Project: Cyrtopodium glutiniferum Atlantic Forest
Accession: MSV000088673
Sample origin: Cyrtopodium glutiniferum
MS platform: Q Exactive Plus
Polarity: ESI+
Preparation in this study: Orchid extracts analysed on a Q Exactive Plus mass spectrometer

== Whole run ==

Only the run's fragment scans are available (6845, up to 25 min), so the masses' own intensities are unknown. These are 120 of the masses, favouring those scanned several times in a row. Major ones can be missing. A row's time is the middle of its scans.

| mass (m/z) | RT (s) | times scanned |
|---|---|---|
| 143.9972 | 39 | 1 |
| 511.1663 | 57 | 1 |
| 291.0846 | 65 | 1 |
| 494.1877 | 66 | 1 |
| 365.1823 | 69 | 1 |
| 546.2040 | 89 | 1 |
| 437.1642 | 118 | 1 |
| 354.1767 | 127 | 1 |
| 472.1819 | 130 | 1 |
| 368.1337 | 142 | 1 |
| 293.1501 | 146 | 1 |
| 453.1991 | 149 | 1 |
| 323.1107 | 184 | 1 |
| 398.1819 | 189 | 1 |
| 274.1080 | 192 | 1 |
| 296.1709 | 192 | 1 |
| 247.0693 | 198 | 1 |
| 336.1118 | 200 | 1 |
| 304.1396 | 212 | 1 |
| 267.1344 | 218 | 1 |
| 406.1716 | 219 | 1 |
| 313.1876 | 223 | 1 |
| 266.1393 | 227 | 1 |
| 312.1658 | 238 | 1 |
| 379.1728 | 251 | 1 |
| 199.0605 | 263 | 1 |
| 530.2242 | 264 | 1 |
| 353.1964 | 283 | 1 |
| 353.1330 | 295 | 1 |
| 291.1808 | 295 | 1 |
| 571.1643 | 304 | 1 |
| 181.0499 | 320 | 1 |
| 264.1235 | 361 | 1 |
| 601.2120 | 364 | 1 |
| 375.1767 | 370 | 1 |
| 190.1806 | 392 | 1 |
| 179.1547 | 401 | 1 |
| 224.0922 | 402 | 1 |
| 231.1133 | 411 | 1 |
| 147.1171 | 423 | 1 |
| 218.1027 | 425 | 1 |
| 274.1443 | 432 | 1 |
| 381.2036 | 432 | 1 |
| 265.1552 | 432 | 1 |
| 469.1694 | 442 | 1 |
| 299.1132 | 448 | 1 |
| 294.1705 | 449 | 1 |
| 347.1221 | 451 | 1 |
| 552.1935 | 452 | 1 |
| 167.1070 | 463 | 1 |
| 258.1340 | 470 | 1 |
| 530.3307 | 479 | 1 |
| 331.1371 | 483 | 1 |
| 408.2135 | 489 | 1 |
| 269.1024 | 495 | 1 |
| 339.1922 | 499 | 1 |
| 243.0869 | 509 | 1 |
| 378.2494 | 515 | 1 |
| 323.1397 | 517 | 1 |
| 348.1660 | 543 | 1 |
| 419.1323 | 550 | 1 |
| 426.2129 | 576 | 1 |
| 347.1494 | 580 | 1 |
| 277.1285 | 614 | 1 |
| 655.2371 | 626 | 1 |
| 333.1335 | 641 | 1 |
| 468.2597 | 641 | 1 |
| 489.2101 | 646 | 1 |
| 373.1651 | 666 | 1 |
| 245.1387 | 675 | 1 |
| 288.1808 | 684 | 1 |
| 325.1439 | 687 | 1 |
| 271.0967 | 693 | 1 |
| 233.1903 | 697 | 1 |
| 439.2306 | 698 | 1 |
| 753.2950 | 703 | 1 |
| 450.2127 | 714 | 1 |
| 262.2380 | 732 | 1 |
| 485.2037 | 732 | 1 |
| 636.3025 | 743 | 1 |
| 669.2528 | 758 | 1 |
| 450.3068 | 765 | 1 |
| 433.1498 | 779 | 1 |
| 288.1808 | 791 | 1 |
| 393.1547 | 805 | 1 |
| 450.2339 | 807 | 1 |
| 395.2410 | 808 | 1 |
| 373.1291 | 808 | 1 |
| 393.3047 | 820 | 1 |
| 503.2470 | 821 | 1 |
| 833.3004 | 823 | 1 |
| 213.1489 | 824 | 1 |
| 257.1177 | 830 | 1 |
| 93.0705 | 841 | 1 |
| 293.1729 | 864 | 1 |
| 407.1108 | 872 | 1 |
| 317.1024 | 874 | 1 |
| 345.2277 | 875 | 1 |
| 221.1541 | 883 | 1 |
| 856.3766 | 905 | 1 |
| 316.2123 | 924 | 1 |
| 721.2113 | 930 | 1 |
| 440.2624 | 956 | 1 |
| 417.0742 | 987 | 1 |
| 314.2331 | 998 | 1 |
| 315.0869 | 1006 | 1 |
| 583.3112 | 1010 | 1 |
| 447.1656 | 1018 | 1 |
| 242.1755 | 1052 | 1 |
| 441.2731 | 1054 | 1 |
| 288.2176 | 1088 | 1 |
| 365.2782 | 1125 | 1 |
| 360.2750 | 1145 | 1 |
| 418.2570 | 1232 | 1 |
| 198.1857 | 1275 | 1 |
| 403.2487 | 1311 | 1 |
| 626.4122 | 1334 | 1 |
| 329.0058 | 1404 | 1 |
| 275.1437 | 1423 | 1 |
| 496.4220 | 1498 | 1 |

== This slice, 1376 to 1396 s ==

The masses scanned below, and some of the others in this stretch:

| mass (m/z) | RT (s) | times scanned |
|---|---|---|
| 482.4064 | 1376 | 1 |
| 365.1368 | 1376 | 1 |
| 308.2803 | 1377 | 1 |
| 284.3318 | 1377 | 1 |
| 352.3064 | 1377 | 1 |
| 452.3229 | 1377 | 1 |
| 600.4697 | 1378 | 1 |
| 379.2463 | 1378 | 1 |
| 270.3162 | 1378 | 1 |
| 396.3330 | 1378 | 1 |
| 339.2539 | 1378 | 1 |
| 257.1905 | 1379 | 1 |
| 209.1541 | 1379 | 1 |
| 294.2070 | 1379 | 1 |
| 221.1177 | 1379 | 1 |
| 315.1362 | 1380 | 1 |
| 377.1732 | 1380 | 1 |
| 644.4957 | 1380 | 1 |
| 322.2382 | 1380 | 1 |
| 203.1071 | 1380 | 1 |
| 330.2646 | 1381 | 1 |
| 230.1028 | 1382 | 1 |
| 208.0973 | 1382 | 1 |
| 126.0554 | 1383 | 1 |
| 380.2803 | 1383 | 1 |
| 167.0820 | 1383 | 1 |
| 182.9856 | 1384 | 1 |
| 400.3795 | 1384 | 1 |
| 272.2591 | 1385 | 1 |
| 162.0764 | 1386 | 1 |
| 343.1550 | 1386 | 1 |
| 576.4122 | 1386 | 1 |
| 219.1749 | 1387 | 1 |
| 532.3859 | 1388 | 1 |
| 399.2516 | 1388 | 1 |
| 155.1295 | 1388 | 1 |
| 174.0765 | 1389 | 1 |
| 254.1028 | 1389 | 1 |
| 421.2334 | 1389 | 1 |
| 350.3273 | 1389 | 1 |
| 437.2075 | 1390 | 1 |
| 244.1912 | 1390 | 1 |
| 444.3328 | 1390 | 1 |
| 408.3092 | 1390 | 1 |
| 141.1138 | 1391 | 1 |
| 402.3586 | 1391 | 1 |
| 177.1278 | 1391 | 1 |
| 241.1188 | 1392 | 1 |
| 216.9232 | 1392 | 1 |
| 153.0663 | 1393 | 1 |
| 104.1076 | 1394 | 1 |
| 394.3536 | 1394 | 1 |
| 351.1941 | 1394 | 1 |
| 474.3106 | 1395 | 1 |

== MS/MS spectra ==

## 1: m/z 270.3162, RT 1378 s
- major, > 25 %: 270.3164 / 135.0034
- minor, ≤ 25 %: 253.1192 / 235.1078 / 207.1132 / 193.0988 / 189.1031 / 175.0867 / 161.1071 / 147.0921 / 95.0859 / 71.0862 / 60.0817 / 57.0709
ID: Best ion formula, uncertain: C18H40N+. The call may need more than this one scan.

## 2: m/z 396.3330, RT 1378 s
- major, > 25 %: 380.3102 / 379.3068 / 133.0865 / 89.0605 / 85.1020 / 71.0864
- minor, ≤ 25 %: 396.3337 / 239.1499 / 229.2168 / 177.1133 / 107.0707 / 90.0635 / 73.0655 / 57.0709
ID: Tentatively 2-[2-[2-[2-(2-decoxyethoxy)ethoxy]ethoxy]ethoxy]ethanol, CCCCCCCCCCOCCOCCOCCOCCOCCO or a related isomer (C20H42O6, [M+NH4]+). (p = 0.50). Likely class: Organooxygen compounds.
Candidates for C20H42O6 [M+NH4]+, with the chance of each:
- 2-[2-[2-[2-(2-decoxyethoxy)ethoxy]ethoxy]ethoxy]ethanol, CCCCCCCCCCOCCOCCOCCOCCOCCO 0.35
- CC(C)CCCCCCCOCCOCCOCCOCCOCCO 0.11
- CCCCCCC(C)CCOCCOCCOCCOCCOCCO 0.05
- CCCCC(C)CCCCOCCOCCOCCOCCOCCO 0.05
- CCCCCCCC(C)COCCOCCOCCOCCOCCO 0.05
- none of these 0.39
Peak formulas, by exact mass:
- 57.0709 C4H9+
- 71.0864 C5H11+
- 73.0655 C4H9O+
- 85.1020 C6H13+
- 89.0605 C4H9O2+
- 107.0707 C4H11O3+
- 133.0865 C6H13O3+
- 177.1133 C8H17O4+
- 239.1499 C10H23O6+ (C10H23N lost)
- 379.3068 C20H43O6+ (NH3 lost)
- 396.3337 C20H46NO6+ precursor

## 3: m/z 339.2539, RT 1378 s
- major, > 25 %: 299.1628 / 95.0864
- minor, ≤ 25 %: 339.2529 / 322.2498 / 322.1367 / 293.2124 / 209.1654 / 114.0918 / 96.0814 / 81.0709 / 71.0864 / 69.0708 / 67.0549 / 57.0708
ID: Composition C20H35O4+; not identified further.

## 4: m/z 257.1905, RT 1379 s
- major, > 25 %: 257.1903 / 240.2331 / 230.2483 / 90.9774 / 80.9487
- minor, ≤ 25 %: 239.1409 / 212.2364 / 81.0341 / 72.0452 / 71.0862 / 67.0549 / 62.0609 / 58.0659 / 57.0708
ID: By mass alone: 81.0341 C5H5O+, 71.0862 C5H11+, 67.0549 C5H7+.

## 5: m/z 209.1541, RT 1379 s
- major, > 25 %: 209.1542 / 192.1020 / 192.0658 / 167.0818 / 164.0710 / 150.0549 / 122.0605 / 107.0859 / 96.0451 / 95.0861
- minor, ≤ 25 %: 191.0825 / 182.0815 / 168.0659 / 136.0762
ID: Best ion formula, uncertain: C13H21O2+.

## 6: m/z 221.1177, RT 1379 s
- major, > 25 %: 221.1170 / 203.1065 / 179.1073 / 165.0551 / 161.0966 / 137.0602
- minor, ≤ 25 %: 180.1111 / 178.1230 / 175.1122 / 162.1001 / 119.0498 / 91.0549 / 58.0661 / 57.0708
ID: C13H17O3+; most likely C13H16O3 as [M+H]+. No structure assigned. (p = 0.79).
Candidates for C13H16O3 [M+H]+, with the chance of each:
- 1-(5-Acetyl-2-hydroxyphenyl)-3-methylbutan-1-one, CC(=O)c1ccc(O)c(C(=O)CC(C)C)c1 0.11
- 7-tert-butyl-1-oxaspiro[4.5]deca-6,9-diene-2,8-dione, CC(C)(C)C1=CC2(C=CC1=O)CCC(=O)O2 0.03
- none of these 0.86
Peak formulas, by exact mass:
- 57.0708 C4H9+ (C9H8O3 lost)
- 91.0549 C7H7+ (C6H10O3 lost)
- 119.0498 C8H7O+ (C5H10O2 lost)
- 137.0602 C8H9O2+ (C5H8O lost)
- 161.0966 C11H13O+ (C2H4O2 lost)
- 165.0551 C9H9O3+ (C4H8 lost)
- 175.1122 C12H15O+ (CH2O2 lost)
- 179.1073 C11H15O2+ (C2H2O lost)
- 221.1170 C13H17O3+ precursor

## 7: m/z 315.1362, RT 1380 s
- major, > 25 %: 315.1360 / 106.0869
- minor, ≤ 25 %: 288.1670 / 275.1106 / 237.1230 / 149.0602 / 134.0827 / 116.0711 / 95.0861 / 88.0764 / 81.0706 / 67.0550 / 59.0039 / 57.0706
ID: Composition C17H24KO3+; not identified further. This ion alone may not settle the call.

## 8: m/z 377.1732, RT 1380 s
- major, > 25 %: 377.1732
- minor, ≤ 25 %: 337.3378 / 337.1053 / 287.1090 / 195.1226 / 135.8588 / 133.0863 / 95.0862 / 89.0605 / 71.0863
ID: By mass alone: 133.0863 C6H13O3+, 95.0862 C7H11+, 89.0605 C4H9O2+, 71.0863 C5H11+.

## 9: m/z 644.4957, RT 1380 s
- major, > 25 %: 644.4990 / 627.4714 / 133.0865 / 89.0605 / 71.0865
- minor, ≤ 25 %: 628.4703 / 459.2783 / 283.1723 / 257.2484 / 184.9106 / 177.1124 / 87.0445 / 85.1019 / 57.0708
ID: Tentatively CCCCCCCCCCCCOCCOCCOCCOCCOCCOCCOCCOCCOCCOCCO or a related isomer (C32H66O11, [M+NH4]+). (p = 0.50). Likely class: Organooxygen compounds.
Peak formulas, by exact mass:
- 57.0708 C4H9+
- 71.0865 C5H11+
- 85.1019 C6H13+
- 87.0445 C4H7O2+
- 89.0605 C4H9O2+
- 133.0865 C6H13O3+
- 177.1124 C8H17O4+
- 257.2484 C16H33O2+
- 627.4714 C32H67O11+ (NH3 lost)
- 644.4990 C32H70NO11+ precursor

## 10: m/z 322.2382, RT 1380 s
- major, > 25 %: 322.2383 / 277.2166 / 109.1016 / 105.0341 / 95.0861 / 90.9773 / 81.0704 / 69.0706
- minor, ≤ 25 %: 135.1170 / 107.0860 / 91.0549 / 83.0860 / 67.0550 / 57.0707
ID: Composition C19H32NO3+; not identified further. (p = 0.99).
Peak formulas, by exact mass:
- 57.0707 C4H9+
- 67.0550 C5H7+
- 69.0706 C5H9+
- 81.0704 C6H9+
- 83.0860 C6H11+
- 91.0549 C7H7+
- 95.0861 C7H11+
- 105.0341 C7H5O+
- 107.0860 C8H11+
- 109.1016 C8H13+
- 135.1170 C10H15+ (C9H17NO3 lost)
- 322.2383 C19H32NO3+ precursor

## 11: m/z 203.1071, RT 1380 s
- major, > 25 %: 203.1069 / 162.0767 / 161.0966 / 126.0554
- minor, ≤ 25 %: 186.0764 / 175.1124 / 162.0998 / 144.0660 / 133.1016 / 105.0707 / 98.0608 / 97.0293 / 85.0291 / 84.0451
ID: Best ion formula, uncertain: C13H15O2+. (p = 0.63).
Peak formulas, by exact mass:
- 85.0291 C4H5O2+ (C9H10 lost)
- 97.0293 C5H5O2+ (C8H10 lost)
- 105.0707 C8H9+ (C5H6O2 lost)
- 133.1016 C10H13+ (C3H2O2 lost)
- 161.0966 C11H13O+ (C2H2O lost)
- 175.1124 C12H15O+ (CO lost)
- 203.1069 C13H15O2+ precursor

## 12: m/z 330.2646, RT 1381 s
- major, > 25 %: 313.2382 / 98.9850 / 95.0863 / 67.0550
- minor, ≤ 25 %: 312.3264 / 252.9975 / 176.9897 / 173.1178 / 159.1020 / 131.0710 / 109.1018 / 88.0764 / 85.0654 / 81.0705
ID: C18H36NO4+; most likely C18H32O4 as [M+NH4]+. No structure assigned. (p = 0.90).
Peak formulas, by exact mass:
- 67.0550 C5H7+
- 81.0705 C6H9+
- 85.0654 C5H9O+
- 95.0863 C7H11+
- 109.1018 C8H13+
- 131.0710 C6H11O3+ (C12H25NO lost)
- 159.1020 C8H15O3+ (C10H21NO lost)
- 173.1178 C9H17O3+ (C9H19NO lost)
- 313.2382 C18H33O4+ (NH3 lost)

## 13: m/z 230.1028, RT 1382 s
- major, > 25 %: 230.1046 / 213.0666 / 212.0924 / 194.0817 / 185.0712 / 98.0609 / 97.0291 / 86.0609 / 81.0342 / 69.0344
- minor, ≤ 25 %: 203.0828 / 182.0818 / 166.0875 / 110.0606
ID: Composition C10H16NO5+; not identified further. (p = 0.99).
Peak formulas, by exact mass:
- 69.0344 C4H5O+ (C6H11NO4 lost)
- 81.0342 C5H5O+ (C5H11NO4 lost)
- 86.0609 C4H8NO+ (C6H8O4 lost)
- 97.0291 C5H5O2+ (C5H11NO3 lost)
- 98.0609 C5H8NO+ (C5H8O4 lost)
- 110.0606 C6H8NO+ (C4H8O4 lost)
- 166.0875 C9H12NO2+ (CH2O2 + H2O lost)
- 182.0818 C9H12NO3+ (CH4O2 lost)
- 194.0817 C10H12NO3+ (2 H2O lost)
- 212.0924 C10H14NO4+ (H2O lost)
- 230.1046 C10H16NO5+ precursor

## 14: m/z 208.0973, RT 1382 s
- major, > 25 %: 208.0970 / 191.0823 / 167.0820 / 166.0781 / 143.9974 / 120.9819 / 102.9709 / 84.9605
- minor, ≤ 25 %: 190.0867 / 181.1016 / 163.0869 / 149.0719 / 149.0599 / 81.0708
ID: Best ion formula, uncertain: C11H14NO3+. The call may need more than this one scan. Much of the strong signal is not assigned to this ion.

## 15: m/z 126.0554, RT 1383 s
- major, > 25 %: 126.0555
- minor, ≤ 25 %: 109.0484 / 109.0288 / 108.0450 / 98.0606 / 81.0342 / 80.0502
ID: Composition C6H8NO2+; not identified further. (p = 1.00).
Peak formulas, by exact mass:
- 80.0502 C5H6N+ (CH2O2 lost)
- 81.0342 C5H5O+ (CH3NO lost)
- 98.0606 C5H8NO+ (CO lost)
- 108.0450 C6H6NO+ (H2O lost)
- 109.0288 C6H5O2+ (NH3 lost)
- 126.0555 C6H8NO2+ precursor

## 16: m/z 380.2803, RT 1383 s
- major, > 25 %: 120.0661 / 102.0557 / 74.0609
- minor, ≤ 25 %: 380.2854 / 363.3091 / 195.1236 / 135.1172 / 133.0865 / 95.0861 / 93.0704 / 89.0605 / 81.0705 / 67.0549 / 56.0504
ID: C22H38NO4+; most likely C22H37NO4 as [M+H]+. No structure assigned. (p = 0.96). Likely class: Carboxylic acids and derivatives.
Peak formulas, by exact mass:
- 56.0504 C3H6N+
- 74.0609 C3H8NO+
- 81.0705 C6H9+
- 93.0704 C7H9+
- 95.0861 C7H11+
- 102.0557 C4H8NO2+
- 120.0661 C4H10NO3+
- 380.2854 C22H38NO4+ precursor

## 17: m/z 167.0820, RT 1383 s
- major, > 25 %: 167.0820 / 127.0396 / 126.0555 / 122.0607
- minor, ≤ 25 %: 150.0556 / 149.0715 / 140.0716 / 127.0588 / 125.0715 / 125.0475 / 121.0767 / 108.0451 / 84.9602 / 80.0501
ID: Composition C8H11N2O2+; not identified further. (p = 1.00).
Peak formulas, by exact mass:
- 80.0501 C5H6N+ (C3H5NO2 lost)
- 108.0451 C6H6NO+ (C2H5NO lost)
- 121.0767 C7H9N2+ (CH2O2 lost)
- 122.0607 C7H8NO+ (CH3NO lost)
- 125.0475 C6H7NO2+•
- 125.0715 C6H9N2O+ (C2H2O lost)
- 126.0555 C6H8NO2+ (C2H3N lost)
- 140.0716 C7H10NO2+ (HCN lost)
- 149.0715 C8H9N2O+ (H2O lost)
- 150.0556 C8H8NO2+ (NH3 lost)
- 167.0820 C8H11N2O2+ precursor

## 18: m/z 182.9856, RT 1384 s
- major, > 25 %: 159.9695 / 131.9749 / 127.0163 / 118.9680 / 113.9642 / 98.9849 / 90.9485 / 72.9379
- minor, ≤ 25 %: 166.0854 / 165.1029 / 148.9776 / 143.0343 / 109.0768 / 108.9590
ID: Reads as inorganic or metal-containing ion. This scan alone may not settle the call. (p = 0.78)

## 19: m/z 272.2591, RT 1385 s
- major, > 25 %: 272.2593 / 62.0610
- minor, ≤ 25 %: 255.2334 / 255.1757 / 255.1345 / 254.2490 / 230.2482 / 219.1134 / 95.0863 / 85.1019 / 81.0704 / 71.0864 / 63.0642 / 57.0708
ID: Tentatively Myristoyl Ethanolamide, CCCCCCCCCCCCCC(=O)NCCO or a related isomer (C16H33NO2, [M+H]+). (p = 0.69). Likely class: Organonitrogen compounds.
Candidates for C16H33NO2 [M+H]+, with the chance of each:
- Myristoyl Ethanolamide, CCCCCCCCCCCCCC(=O)NCCO 0.46
- none of these 0.54
Peak formulas, by exact mass:
- 57.0708 C4H9+
- 62.0610 C2H8NO+
- 71.0864 C5H11+
- 81.0704 C6H9+
- 95.0863 C7H11+
- 254.2490 C16H32NO+ (H2O lost)
- 255.2334 C16H31O2+ (NH3 lost)
- 272.2593 C16H34NO2+ precursor

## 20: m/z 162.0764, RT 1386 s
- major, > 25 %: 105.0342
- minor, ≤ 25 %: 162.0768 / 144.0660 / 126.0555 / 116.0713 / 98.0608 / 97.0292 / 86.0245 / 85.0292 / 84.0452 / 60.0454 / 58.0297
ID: Composition C6H12NO4+; not identified further. Much of the strong signal is not assigned to this ion.

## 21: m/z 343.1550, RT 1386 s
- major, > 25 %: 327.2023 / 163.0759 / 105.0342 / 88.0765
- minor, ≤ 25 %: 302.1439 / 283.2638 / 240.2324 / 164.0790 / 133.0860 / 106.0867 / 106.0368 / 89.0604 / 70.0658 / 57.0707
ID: By mass alone: 106.0867 C4H12NO2+, 89.0604 C4H9O2+, 88.0765 C4H10NO+, 70.0658 C4H8N+.

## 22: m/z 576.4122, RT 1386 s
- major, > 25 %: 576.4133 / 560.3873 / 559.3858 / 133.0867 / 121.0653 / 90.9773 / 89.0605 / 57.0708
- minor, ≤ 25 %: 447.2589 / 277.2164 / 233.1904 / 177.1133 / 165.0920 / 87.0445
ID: Tentatively Anapoe-X-114, CC(C)(C)CC(C)(C)c1ccc(OCCOCCOCCOCCOCCOCCOCCOCCO)cc1 (C30H54O9, [M+NH4]+). (p = 0.51).
Candidates for C30H54O9 [M+NH4]+, with the chance of each:
- Anapoe-X-114, CC(C)(C)CC(C)(C)c1ccc(OCCOCCOCCOCCOCCOCCOCCOCCO)cc1 0.51
- CCCCCCCCc1ccc(OCCOCCOCCOCCOCCOCCOCCOCCO)cc1 0.11
- none of these 0.38
Peak formulas, by exact mass:
- 57.0708 C4H9+
- 87.0445 C4H7O2+
- 89.0605 C4H9O2+
- 121.0653 C8H9O+
- 133.0867 C6H13O3+
- 165.0920 C10H13O2+
- 177.1133 C8H17O4+
- 233.1904 C16H25O+
- 559.3858 C30H55O9+ (NH3 lost)
- 576.4133 C30H58NO9+ precursor

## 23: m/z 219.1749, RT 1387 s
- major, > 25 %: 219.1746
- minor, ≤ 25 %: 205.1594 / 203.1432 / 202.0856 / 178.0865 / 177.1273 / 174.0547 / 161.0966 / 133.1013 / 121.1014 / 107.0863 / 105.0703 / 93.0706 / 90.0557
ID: Composition C15H23O+; not identified further. (p = 0.98).
Peak formulas, by exact mass:
- 93.0706 C7H9+ (C8H14O lost)
- 105.0703 C8H9+ (C7H14O lost)
- 107.0863 C8H11+ (C7H12O lost)
- 121.1014 C9H13+ (C6H10O lost)
- 133.1013 C10H13+ (C5H10O lost)
- 161.0966 C11H13O+ (C4H10 lost)
- 203.1432 C14H19O+ (CH4 lost)
- 205.1594 C14H21O+ (CH2 lost)
- 219.1746 C15H23O+ precursor

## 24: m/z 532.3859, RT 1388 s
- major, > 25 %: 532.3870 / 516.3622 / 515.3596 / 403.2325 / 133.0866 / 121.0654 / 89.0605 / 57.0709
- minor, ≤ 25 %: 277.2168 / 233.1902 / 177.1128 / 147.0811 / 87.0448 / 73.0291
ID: Tentatively CC(C)(C)CC(C)(C)c1ccc(OCCOCCOCCOCCOCCOCCOCCO)cc1 (C28H50O8, [M+NH4]+). (p = 0.68). Likely class: Benzene and substituted derivatives.
Candidates for C28H50O8 [M+NH4]+, with the chance of each:
- CC(C)(C)CC(C)(C)c1ccc(OCCOCCOCCOCCOCCOCCOCCO)cc1 0.68
- CCCCCCCCc1ccc(OCCOCCOCCOCCOCCOCCOCCO)cc1 0.06
- none of these 0.26
Peak formulas, by exact mass:
- 57.0709 C4H9+
- 73.0291 C3H5O2+
- 87.0448 C4H7O2+
- 121.0654 C8H9O+
- 147.0811 C10H11O+
- 277.2168 C18H29O2+
- 515.3596 C28H51O8+ (NH3 lost)
- 532.3870 C28H54NO8+ precursor

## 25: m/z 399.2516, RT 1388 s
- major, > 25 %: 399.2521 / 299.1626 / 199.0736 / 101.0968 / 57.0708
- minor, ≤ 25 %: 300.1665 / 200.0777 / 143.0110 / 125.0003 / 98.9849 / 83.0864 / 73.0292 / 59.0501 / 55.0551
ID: Level 2: Tri(butoxyethyl)phosphate | C18H39O7P | [M+H]+ | CCCCOCCOP(=O)(OCCOCCCC)OCCOCCCC Stereochemistry is not determined. Class: Organic phosphoric acids and derivatives.
Peak formulas, by exact mass:
- 55.0551 C4H7+
- 57.0708 C4H9+
- 59.0501 C3H7O+
- 83.0864 C6H11+
- 98.9849 H4O4P+
- 101.0968 C6H13O+
- 125.0003 C2H6O4P+
- 143.0110 C2H8O5P+
- 199.0736 C6H16O5P+
- 299.1626 C12H28O6P+ (C6H12O lost)
- 399.2521 C18H40O7P+ precursor

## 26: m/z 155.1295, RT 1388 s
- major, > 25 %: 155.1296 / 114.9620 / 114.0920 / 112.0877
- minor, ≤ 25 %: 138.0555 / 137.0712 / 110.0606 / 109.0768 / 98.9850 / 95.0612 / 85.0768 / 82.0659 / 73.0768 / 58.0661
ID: C7H15N4+; most likely C7H14N4 as [M+H]+. No structure assigned. Much of the strong signal is not assigned to this ion.

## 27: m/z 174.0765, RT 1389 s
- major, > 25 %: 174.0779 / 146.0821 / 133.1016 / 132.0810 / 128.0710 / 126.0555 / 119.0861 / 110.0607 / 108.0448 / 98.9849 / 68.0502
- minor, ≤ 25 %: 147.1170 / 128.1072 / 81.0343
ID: Best ion formula, uncertain: C7H12NO4+.

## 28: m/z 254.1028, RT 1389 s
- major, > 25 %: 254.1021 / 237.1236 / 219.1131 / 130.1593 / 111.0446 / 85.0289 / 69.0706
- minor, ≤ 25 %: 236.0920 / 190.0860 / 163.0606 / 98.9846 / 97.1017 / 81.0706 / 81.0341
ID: Mass differences fit H2O to 236.0920. By mass alone: 111.0446 C6H7O2+, 97.1017 C7H13+, 85.0289 C4H5O2+, 81.0706 C6H9+, 81.0341 C5H5O+, 69.0706 C5H9+.

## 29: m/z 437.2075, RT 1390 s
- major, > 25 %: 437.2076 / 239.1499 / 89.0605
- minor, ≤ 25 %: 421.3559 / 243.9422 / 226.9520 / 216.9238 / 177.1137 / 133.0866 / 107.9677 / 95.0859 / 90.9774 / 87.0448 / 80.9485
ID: Appears at about the same time as scan 25, and the two masses fit one molecule, C18H39O7P, as [M+H]+ there and [M+K]+ here. The ion is then C18H39KO7P+.

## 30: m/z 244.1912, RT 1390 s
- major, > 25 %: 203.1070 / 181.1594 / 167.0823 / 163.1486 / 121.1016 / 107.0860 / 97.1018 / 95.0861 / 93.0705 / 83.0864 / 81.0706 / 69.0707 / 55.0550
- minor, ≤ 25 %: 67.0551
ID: Composition C13H26NO3+; not identified further. (p = 1.00).
Peak formulas, by exact mass:
- 55.0550 C4H7+ (C9H19NO3 lost)
- 67.0551 C5H7+ (C8H19NO3 lost)
- 69.0707 C5H9+ (C8H17NO3 lost)
- 81.0706 C6H9+ (C7H17NO3 lost)
- 83.0864 C6H11+ (C7H15NO3 lost)
- 93.0705 C7H9+
- 95.0861 C7H11+ (C6H15NO3 lost)
- 97.1018 C7H13+ (C6H13NO3 lost)
- 107.0860 C8H11+
- 121.1016 C9H13+
- 163.1486 C12H19+
- 181.1594 C12H21O+ (CH5NO2 lost)

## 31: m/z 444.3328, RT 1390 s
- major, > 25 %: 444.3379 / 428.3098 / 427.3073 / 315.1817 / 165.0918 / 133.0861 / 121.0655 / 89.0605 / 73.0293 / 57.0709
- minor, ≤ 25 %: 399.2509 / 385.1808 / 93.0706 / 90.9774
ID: Tentatively CC(C)(C)CC(C)(C)c1ccc(OCCOCCOCCOCCOCCO)cc1 (C24H42O6, [M+NH4]+). (p = 0.55). Likely class: Benzene and substituted derivatives.
Candidates for C24H42O6 [M+NH4]+, with the chance of each:
- CC(C)(C)CC(C)(C)c1ccc(OCCOCCOCCOCCOCCO)cc1 0.55
- none of these 0.45
Peak formulas, by exact mass:
- 57.0709 C4H9+
- 73.0293 C3H5O2+
- 93.0706 C7H9+
- 121.0655 C8H9O+
- 165.0918 C10H13O2+
- 315.1817 C16H27O6+ (C8H19N lost)
- 427.3073 C24H43O6+ (NH3 lost)
- 444.3379 C24H46NO6+ precursor

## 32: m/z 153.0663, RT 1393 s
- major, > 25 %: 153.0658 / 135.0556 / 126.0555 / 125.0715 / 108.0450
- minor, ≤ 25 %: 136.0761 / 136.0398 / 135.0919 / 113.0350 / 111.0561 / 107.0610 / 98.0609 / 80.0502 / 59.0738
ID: Composition C7H9N2O2+; not identified further. (p = 0.99).
Peak formulas, by exact mass:
- 80.0502 C5H6N+ (C2H3NO2 lost)
- 98.0609 C5H8NO+ (C2HNO lost)
- 107.0610 C6H7N2+ (CH2O2 lost)
- 108.0450 C6H6NO+ (CH3NO lost)
- 111.0561 C5H7N2O+ (C2H2O lost)
- 113.0350 C4H5N2O2+ (C3H4 lost)
- 125.0715 C6H9N2O+ (CO lost)
- 126.0555 C6H8NO2+ (HCN lost)
- 135.0556 C7H7N2O+ (H2O lost)
- 136.0398 C7H6NO2+ (NH3 lost)
- 153.0658 C7H9N2O2+ precursor

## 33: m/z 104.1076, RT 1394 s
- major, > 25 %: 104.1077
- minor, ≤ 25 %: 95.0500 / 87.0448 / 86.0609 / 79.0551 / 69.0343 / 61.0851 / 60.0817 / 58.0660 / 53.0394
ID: Choline, C[N+](C)(C)CCO; C5H14NO, [M]+. No standard was run. (p = 0.96). Likely class: Organonitrogen compounds.
Candidates for C5H14NO [M]+, with the chance of each:
- Choline, C[N+](C)(C)CCO 0.96
- none of these 0.04
Peak formulas, by exact mass:
- 53.0394 C4H5+
- 58.0660 C3H8N+ dimethyliminium
- 60.0817 C3H10N+ protonated trimethylamine
- 104.1077 C5H14NO+ precursor

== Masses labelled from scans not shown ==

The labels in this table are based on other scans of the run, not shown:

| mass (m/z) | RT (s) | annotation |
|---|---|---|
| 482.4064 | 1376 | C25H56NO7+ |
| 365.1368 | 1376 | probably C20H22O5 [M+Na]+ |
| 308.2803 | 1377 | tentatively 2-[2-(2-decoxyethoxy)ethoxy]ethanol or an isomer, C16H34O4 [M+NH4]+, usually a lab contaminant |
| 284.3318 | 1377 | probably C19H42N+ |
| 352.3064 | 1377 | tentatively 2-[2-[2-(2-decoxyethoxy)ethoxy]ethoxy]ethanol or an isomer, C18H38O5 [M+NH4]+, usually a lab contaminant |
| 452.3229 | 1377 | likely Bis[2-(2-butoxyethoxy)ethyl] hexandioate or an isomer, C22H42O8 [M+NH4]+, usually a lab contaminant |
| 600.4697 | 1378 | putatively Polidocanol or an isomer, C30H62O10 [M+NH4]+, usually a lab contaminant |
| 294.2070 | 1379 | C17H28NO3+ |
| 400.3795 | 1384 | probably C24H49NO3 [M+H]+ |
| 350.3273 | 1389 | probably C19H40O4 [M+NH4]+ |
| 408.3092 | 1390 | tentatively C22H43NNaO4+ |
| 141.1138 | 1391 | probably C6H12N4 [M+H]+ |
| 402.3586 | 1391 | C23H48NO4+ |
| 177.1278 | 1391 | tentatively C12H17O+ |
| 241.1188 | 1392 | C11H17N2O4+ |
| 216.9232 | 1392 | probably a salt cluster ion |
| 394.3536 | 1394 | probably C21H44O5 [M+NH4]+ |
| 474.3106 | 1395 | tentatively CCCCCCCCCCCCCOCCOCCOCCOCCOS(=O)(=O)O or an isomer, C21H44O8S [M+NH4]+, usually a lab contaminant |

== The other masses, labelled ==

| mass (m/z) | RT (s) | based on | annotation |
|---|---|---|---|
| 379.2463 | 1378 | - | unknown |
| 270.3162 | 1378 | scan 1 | tentatively C18H40N+ |
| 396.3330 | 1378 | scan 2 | tentatively 2-[2-[2-[2-(2-decoxyethoxy)ethoxy]ethoxy]ethoxy]ethanol or an isomer, C20H42O6 [M+NH4]+, usually a lab contaminant |
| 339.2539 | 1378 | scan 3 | probably C20H35O4+ |
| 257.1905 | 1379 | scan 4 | unknown |
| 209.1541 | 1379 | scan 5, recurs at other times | tentatively C13H21O2+ (perhaps background, or a peak's tail) |
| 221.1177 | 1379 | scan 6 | probably C13H16O3 [M+H]+ |
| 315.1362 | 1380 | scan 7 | probably C17H24KO3+ |
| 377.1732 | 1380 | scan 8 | unknown |
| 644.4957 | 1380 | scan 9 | tentatively CCCCCCCCCCCCOCCOCCOCCOCCOCCOCCOCCOCCOCCOCCO or an isomer, C32H66O11 [M+NH4]+, usually a lab contaminant |
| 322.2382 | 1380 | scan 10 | C19H32NO3+ |
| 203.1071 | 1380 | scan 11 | tentatively C13H15O2+ |
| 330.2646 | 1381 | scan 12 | probably C18H32O4 [M+NH4]+ |
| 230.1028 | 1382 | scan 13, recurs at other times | C10H16NO5+ (perhaps background, or a peak's tail) |
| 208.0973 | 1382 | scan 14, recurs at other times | tentatively C11H14NO3+ (the spectrum may be mixed) (perhaps background, or a peak's tail) |
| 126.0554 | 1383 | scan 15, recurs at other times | C6H8NO2+ (perhaps background, or a peak's tail) |
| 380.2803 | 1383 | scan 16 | probably C22H37NO4 [M+H]+ |
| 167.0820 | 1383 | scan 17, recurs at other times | C8H11N2O2+ (perhaps background, or a peak's tail) |
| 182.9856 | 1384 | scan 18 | probably an inorganic or metal-containing ion |
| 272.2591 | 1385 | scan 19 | tentatively Myristoyl Ethanolamide or an isomer, C16H33NO2 [M+H]+ |
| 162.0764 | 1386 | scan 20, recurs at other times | probably C6H12NO4+ (the spectrum may be mixed) (perhaps background, or a peak's tail) |
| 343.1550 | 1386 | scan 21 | unknown |
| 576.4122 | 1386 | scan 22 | tentatively Anapoe-X-114, C30H54O9 [M+NH4]+, usually a lab contaminant |
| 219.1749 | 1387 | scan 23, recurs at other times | C15H23O+ (perhaps background, or a peak's tail) |
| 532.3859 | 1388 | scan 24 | tentatively CC(C)(C)CC(C)(C)c1ccc(OCCOCCOCCOCCOCCOCCOCCO)cc1, C28H50O8 [M+NH4]+, usually a lab contaminant |
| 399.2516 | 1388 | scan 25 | putatively Tri(butoxyethyl)phosphate, C18H39O7P [M+H]+, usually a lab contaminant |
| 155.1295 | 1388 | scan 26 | probably C7H14N4 [M+H]+ (the spectrum may be mixed) |
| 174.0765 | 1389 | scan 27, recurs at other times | tentatively C7H12NO4+ (perhaps background, or a peak's tail) |
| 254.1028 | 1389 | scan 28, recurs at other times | unknown (perhaps background, or a peak's tail) |
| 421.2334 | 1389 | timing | probably [M+Na]+ of the molecule that gives 399.2516 (putatively Tri(butoxyethyl)phosphate), usually a lab contaminant |
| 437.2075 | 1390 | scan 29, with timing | probably [M+K]+ of the molecule that gives 399.2516 (putatively Tri(butoxyethyl)phosphate), usually a lab contaminant |
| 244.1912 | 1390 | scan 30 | C13H26NO3+ |
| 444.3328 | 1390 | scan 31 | tentatively CC(C)(C)CC(C)(C)c1ccc(OCCOCCOCCOCCOCCO)cc1, C24H42O6 [M+NH4]+, usually a lab contaminant |
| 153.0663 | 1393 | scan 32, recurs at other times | C7H9N2O2+ (perhaps background, or a peak's tail) |
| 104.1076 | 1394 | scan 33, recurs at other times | Choline, C5H14NO [M]+ (perhaps background, or a peak's tail) |
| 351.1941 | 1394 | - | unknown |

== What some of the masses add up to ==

- At 1388 s, 3 masses probably come from one molecule, putatively Tri(butoxyethyl)phosphate (C18H39O7P), usually a lab contaminant: 399.2516 [M+H]+, 421.2334 [M+Na]+ and 437.2075 [M+K]+.